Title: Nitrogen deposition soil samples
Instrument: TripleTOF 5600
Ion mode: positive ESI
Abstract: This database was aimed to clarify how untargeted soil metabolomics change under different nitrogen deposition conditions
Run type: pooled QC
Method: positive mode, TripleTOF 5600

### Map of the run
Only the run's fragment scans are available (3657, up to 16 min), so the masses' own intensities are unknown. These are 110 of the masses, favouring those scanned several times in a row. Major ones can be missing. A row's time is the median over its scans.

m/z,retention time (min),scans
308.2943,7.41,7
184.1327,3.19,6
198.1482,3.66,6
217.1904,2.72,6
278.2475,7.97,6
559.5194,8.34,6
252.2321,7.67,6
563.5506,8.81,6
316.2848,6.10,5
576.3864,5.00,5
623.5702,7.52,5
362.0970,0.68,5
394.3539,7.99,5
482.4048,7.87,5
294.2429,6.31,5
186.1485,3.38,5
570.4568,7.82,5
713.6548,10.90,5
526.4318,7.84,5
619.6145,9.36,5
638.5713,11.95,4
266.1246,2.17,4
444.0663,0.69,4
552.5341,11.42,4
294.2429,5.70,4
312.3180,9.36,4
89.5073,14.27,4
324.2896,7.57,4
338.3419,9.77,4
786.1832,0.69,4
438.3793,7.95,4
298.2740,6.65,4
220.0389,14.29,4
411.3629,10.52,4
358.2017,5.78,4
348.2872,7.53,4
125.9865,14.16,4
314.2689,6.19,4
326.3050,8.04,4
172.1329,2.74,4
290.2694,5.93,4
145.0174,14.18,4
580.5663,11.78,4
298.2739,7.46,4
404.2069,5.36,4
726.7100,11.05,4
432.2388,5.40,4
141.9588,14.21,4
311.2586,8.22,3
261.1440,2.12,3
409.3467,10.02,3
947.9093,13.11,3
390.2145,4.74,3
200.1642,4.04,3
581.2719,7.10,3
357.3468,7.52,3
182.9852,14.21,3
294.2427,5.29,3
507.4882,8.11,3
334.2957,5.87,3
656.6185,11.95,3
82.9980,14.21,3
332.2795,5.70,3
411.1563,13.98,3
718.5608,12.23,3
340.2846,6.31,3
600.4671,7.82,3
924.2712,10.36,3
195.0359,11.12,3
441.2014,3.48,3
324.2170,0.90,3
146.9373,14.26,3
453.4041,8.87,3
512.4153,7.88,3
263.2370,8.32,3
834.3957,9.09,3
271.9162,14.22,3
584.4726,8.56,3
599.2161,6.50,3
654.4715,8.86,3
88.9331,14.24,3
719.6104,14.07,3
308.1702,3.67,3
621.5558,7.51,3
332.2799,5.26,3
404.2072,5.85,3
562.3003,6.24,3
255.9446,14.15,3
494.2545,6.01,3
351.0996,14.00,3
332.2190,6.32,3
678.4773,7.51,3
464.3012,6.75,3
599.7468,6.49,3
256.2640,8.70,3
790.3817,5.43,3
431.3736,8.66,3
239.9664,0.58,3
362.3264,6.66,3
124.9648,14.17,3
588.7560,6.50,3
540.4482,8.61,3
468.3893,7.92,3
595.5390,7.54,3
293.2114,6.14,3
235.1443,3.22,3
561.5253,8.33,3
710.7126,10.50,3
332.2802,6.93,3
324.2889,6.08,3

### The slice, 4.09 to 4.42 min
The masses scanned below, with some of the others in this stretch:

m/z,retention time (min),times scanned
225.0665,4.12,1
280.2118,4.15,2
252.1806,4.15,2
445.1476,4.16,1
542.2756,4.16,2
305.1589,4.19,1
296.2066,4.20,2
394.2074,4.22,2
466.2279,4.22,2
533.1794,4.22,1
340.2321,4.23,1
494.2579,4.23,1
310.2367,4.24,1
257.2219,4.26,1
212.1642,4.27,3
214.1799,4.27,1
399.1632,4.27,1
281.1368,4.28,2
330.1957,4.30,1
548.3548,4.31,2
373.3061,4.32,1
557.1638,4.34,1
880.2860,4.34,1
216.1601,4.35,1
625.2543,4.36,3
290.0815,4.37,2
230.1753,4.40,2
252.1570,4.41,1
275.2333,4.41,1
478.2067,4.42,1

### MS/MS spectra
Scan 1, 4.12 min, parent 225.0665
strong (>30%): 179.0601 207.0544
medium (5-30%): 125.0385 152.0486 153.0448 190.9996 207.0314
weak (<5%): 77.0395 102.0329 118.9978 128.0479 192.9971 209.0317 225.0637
Level 3: C13H8N2O2 | [M+H]+ | phenazine-1-carboxylic acid or isomer | O=C(O)c1cccc2nc3ccccc3nc12.
Peak assignments: 225.0637 = C13H9N2O2+ precursor; 207.0544 = C13H7N2O+ (loss of H2O); 179.0601 = C12H7N2+ (loss of CH2O2); 152.0486 = C11H6N+ (loss of C2H3NO2); 102.0329 = C7H4N+ (loss of C6H5NO2)

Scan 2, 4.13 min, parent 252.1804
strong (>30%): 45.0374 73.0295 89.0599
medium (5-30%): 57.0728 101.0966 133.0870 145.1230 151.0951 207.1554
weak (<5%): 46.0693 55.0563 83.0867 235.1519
[M+NH4]+ of C11H22O5; a weak lead is 2-[2-(2-butoxyethoxy)ethoxy]ethyl formate, CCCCOCCOCCOCCOC=O or something close to it.
Ranked candidates for C11H22O5 [M+NH4]+: 2-[2-(2-butoxyethoxy)ethoxy]ethyl formate, CCCCOCCOCCOCCOC=O: 0.42; something else: 0.58
Peak assignments: 145.1230 = C8H17O2+ (loss of C3H9NO3); 133.0870 = C6H13O3+ (loss of C5H13NO2); 101.0966 = C6H13O+ (loss of C5H13NO4); 89.0599 = C4H9O2+ (loss of C7H17NO3); 73.0295 = C3H5O2+

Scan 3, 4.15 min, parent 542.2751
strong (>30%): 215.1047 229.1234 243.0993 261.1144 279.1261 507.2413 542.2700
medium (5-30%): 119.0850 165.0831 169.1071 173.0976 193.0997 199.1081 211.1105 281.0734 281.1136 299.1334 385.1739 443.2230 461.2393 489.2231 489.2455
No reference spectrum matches. Formula: undetermined. Mass differences fit H2O + NH3 to 507.2413. Low-mass fragments fit 119.0850 C9H11+.

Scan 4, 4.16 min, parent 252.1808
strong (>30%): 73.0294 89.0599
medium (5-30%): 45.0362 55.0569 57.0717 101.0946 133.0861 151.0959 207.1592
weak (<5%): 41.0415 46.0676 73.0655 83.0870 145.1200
[M+NH4]+ of C11H22O5; a weak lead is 2-[2-(2-butoxyethoxy)ethoxy]ethyl formate, CCCCOCCOCCOCCOC=O or something close to it.
Ranked candidates for C11H22O5 [M+NH4]+: 2-[2-(2-butoxyethoxy)ethoxy]ethyl formate, CCCCOCCOCCOCCOC=O: 0.42; something else: 0.58
Peak assignments: 207.1592 = C10H23O4+ (loss of CH3NO); 151.0959 = C6H15O4+ (loss of C5H11NO); 133.0861 = C6H13O3+ (loss of C5H13NO2); 89.0599 = C4H9O2+ (loss of C7H17NO3); 73.0294 = C3H5O2+

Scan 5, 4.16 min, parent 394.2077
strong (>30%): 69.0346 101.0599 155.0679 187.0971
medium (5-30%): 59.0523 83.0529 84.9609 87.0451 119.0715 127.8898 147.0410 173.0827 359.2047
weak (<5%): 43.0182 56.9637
Likely formula C17H28O9 ([M+NH4]+, ion C17H32NO9+). This scan alone may not settle the call.
Ranked candidates for C17H28O9 [M+NH4]+: COC(=O)CC(C)OC(=O)CC(C)OC(=O)CC(C)OC(=O)CC(C)O (in silico): 0.15; something else: 0.85
Peak assignments: 187.0971 = C9H15O4+; 173.0827 = C11H11NO+•; 101.0599 = C5H9O2+; 87.0451 = C4H7O2+; 69.0346 = C4H5O+; 43.0182 = C2H3O+

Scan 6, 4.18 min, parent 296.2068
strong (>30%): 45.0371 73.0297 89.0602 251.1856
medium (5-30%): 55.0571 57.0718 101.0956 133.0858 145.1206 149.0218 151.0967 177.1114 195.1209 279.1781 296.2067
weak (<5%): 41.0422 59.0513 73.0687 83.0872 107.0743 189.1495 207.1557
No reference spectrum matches. Formula: undetermined. Mass differences fit CH3NO to 251.1856. Low-mass fragments fit 89.0602 C4H9O2+. Often a marker: 89.0602 (polyethylene glycol unit); isomers are possible.

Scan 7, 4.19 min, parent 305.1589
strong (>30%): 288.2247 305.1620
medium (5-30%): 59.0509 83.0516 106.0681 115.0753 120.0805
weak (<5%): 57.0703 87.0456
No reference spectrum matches. Formula: undetermined. Low-mass fragments fit 120.0805 C8H10N+, 57.0703 C4H9+. Often a marker: 120.0805 (phenylalanine immonium); isomers are possible.

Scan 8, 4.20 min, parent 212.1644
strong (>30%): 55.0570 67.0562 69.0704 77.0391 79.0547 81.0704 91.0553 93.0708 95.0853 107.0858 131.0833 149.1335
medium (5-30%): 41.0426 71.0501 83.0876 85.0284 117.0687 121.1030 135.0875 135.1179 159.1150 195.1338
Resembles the [M+H]+ spectrum of rimantadine (CC(N)C12CC3CC(CC(C3)C1)C2, m/z 180.1747); the precursor differs by +O2. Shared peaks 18, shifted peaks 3. Ion C12H22NO2+, neutral C12H21NO2. Treat the relationship as a lead only.
Peak assignments: 135.1179 = C10H15+ (loss of C2H7NO2); 107.0858 = C8H11+ (loss of C4H11NO2); 95.0853 = C7H11+ (loss of C5H11NO2); 93.0708 = C7H9+ (loss of C5H13NO2); 91.0553 = C7H7+; 85.0284 = C4H5O2+ (loss of C8H17N); 81.0704 = C6H9+ (loss of C6H13NO2); 79.0547 = C6H7+ (loss of C6H15NO2); 77.0391 = C6H5+; 69.0704 = C5H9+ (loss of C7H13NO2)

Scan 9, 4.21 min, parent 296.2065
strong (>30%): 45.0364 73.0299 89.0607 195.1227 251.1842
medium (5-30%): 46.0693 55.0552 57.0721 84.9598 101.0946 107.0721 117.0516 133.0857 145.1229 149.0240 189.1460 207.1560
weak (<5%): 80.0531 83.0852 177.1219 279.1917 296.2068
Likely formula C13H26O6 ([M+NH4]+, ion C13H30NO6+).
Ranked candidates for C13H26O6 [M+NH4]+: CCCCOCCOCCOCCOCCOC=O (in silico): 0.22; something else: 0.78
Peak assignments: 296.2068 = C13H30NO6+ precursor; 251.1842 = C12H27O5+ (loss of CH3NO); 195.1227 = C8H19O5+ (loss of C5H11NO); 145.1229 = C8H17O2+ (loss of C5H13NO4); 133.0857 = C6H13O3+ (loss of C7H17NO3); 89.0607 = C4H9O2+; 55.0552 = C4H7+

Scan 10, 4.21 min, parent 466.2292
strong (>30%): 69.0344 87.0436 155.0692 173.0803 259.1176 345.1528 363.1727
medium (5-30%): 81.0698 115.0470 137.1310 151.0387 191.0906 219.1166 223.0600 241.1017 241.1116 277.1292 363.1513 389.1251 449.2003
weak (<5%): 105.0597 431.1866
[M+NH4]+ of C20H32O11; best candidate, uncertain: CC(O)CC(=O)OC(C)CC(=O)OC(C)CC(=O)OC(C)CC(=O)OC(C)CC(=O)O.
Ranked candidates for C20H32O11 [M+NH4]+: CC(O)CC(=O)OC(C)CC(=O)OC(C)CC(=O)OC(C)CC(=O)OC(C)CC(=O)O: 0.63; something else: 0.37
Peak assignments: 449.2003 = C20H33O11+ (loss of NH3); 345.1528 = C16H25O8+ (loss of C4H11NO3); 277.1292 = C12H21O7+ (loss of C8H15NO4); 259.1176 = C12H19O6+; 241.1116 = C15H15NO2+•; 241.1017 = C19H13+; 223.0600 = C11H11O5+; 219.1166 = C17H15+; 191.0906 = C8H15O5+; 173.0803 = C8H13O4+; 155.0692 = C8H11O3+; 151.0387 = C8H7O3+; 87.0436 = C4H7O2+; 81.0698 = C6H9+; 69.0344 = C4H5O+

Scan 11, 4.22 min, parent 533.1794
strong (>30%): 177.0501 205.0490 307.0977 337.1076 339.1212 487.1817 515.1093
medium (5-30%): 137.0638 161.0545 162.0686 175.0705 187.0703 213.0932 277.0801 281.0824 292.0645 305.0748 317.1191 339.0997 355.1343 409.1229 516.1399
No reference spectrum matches. Tentative formulas, best first: C22H33N2O11S+ 0.11.

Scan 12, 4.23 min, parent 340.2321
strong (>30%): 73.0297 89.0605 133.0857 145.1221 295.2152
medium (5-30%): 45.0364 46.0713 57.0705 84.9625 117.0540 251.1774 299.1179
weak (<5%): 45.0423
Ion formula probably C15H34NO7+. This spectrum alone may not be enough to confirm it.
Ranked candidates for C15H30O7 [M+NH4]+: C=CCOCCOCCOCCOCCOCCOCCO: 0.15; C=C(C)OCCOCCOCCOCCOCCOCCO: 0.03; something else: 0.82
Peak assignments: 145.1221 = C8H17O2+ (loss of C7H17NO5); 133.0857 = C6H13O3+; 117.0540 = C5H9O3+; 89.0605 = C4H9O2+; 57.0705 = C4H9+

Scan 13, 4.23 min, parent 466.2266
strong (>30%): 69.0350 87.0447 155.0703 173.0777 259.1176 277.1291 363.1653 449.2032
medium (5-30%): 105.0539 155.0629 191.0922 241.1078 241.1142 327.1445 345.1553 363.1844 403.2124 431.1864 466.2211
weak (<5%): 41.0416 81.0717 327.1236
Ion formula C20H36NO11+; adduct and structure open. Likely class: Carboxylic acids and derivatives.
Peak assignments: 449.2032 = C20H33O11+ (loss of NH3); 363.1653 = C16H27O9+ (loss of C4H9NO2); 345.1553 = C16H25O8+ (loss of C4H11NO3); 277.1291 = C12H21O7+ (loss of C8H15NO4); 259.1176 = C12H19O6+; 241.1078 = C12H17O5+; 191.0922 = C8H15O5+; 155.0703 = C8H11O3+; 105.0539 = C4H9O3+; 87.0447 = C4H7O2+

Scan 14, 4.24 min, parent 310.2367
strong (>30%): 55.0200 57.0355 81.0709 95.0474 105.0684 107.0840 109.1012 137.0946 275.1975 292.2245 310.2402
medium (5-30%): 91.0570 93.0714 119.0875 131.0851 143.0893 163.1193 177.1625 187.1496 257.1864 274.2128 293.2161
Ion formula C18H32NO3+; adduct and structure open. This scan alone may not settle the call.

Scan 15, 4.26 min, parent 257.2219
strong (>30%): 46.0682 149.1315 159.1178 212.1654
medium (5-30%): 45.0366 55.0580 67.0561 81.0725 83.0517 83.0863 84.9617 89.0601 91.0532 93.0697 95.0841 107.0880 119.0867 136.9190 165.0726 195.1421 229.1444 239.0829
Ion formula probably C14H29N2O2+. This spectrum alone may not be enough to confirm it.

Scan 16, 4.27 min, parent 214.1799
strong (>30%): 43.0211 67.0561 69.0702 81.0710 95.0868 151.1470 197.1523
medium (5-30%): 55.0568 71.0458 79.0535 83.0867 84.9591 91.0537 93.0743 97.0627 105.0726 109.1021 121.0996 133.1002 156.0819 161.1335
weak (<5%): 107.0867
Ion formula C12H24NO2+; adduct and structure open. This scan alone may not settle the call.

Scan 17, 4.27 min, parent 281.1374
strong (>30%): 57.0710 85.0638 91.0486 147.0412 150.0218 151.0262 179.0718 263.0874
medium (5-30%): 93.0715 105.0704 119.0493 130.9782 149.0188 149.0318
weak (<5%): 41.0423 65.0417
Ion formula C15H21O5+; adduct and structure open. This scan alone may not settle the call. Much of the strong signal is not assigned to this ion.

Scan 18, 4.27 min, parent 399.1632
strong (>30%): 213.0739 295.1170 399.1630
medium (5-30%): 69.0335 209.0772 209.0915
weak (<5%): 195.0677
Comes out with scan 5, and the two masses fit one molecule, C17H28O9, as [M+NH4]+ there and [M+Na]+ here. That would make the ion C17H28NaO9+.
Ranked candidates for C17H28O9 [M+Na]+: COC(=O)CC(C)OC(=O)CC(C)OC(=O)CC(C)OC(=O)CC(C)O (in silico): 0.15; something else: 0.85
Peak assignments: 399.1630 = C17H28NaO9+ precursor; 213.0739 = C8H14NaO5+ (loss of C9H14O4); 209.0772 = C9H14NaO4+ (loss of C8H14O5); 69.0335 = C4H5O+

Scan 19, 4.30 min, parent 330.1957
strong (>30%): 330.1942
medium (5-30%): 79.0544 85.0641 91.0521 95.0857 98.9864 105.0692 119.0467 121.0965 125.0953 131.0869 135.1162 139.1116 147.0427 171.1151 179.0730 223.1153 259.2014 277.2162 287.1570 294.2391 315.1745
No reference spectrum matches. Formula: undetermined. Low-mass fragments fit 121.0965 C4H13N2O2+, 95.0857 C7H11+, 79.0544 C6H7+.

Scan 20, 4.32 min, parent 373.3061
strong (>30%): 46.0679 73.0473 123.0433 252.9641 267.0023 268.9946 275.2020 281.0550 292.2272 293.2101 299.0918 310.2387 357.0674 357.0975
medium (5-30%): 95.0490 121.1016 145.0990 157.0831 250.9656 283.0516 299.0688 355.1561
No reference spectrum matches. Formula: undetermined. Low-mass fragments fit 121.1016 C9H13+.

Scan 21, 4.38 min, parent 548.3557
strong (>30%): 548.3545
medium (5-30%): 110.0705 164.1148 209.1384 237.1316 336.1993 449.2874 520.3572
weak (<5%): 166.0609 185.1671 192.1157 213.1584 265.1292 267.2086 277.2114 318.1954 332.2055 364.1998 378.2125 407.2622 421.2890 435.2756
Likely formula C27H45N7O5 ([M+H]+, ion C27H46N7O5+). This scan alone may not settle the call.
Peak assignments: 548.3545 = C27H46N7O5+ precursor; 520.3572 = C26H46N7O4+ (loss of CO); 449.2874 = C22H37N6O4+ (loss of C5H9NO); 435.2756 = C26H35N4O2+; 407.2622 = C19H33N7O3+•; 378.2125 = C18H28N5O4+ (loss of C9H18N2O); 336.1993 = C11H26N7O5+; 332.2055 = C12H26N7O4+; 318.1954 = C18H26N2O3+•; 277.2114 = C13H29N2O4+; 267.2086 = C15H27N2O2+; 265.1292 = C12H17N4O3+; 237.1316 = C6H17N6O4+; 192.1157 = C12H16O2+•; 166.0609 = C7H8N3O2+; 110.0705 = C5H8N3+

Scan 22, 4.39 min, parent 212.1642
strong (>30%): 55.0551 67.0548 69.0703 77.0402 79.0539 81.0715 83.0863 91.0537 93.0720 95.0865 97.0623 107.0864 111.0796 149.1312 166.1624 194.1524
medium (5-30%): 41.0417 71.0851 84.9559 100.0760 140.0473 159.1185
Ion formula C12H22NO2+; adduct and structure open. This scan alone may not settle the call.

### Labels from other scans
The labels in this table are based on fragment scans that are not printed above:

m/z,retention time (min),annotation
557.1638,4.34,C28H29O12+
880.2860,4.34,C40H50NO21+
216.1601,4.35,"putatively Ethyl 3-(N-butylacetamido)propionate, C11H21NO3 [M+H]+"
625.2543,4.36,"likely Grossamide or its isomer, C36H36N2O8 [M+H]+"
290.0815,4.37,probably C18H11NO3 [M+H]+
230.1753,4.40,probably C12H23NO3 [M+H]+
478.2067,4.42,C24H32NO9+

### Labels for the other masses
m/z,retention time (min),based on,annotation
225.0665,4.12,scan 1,"tentatively phenazine-1-carboxylic acid or an isomer, C13H8N2O2 [M+H]+"
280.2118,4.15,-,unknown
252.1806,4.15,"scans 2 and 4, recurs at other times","tentatively 2-[2-(2-butoxyethoxy)ethoxy]ethyl formate or an isomer, C11H22O5 [M+NH4]+, usually a lab contaminant (perhaps background, or a peak's tail)"
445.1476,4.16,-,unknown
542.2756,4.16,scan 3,unknown
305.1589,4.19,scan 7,unknown
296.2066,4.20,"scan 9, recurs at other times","probably C13H26O6 [M+NH4]+ (perhaps background, or a peak's tail)"
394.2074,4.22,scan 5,probably C17H28O9 [M+NH4]+
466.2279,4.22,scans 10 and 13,"tentatively CC(O)CC(=O)OC(C)CC(=O)OC(C)CC(=O)OC(C)CC(=O)OC(C)CC(=O)O, C20H32O11 [M+NH4]+"
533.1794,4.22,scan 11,unknown
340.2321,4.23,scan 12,tentatively C15H34NO7+
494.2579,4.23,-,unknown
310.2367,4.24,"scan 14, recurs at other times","probably C18H32NO3+ (perhaps background, or a peak's tail)"
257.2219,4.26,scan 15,tentatively C14H29N2O2+
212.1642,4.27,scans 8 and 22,probably C12H21NO2 [M+H]+
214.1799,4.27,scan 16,probably C12H24NO2+
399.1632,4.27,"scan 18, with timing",probably [M+Na]+ of the molecule that gives 394.2074 (C17H28O9)
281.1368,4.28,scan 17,probably C15H21O5+ (the spectrum may be mixed)
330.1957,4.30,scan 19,unknown
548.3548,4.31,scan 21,probably C27H45N7O5 [M+H]+
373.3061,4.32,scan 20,unknown
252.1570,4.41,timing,probably [M+Na]+ of the molecule that gives 230.1753 (C12H23NO3)
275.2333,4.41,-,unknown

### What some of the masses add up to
- At 4.22 min, 2 masses probably come from one molecule, C17H28O9: 394.2074 [M+NH4]+ and 399.1632 [M+Na]+.
- At 4.40 min, 2 masses probably come from one molecule, C12H23NO3: 230.1753 [M+H]+ and 252.1570 [M+Na]+.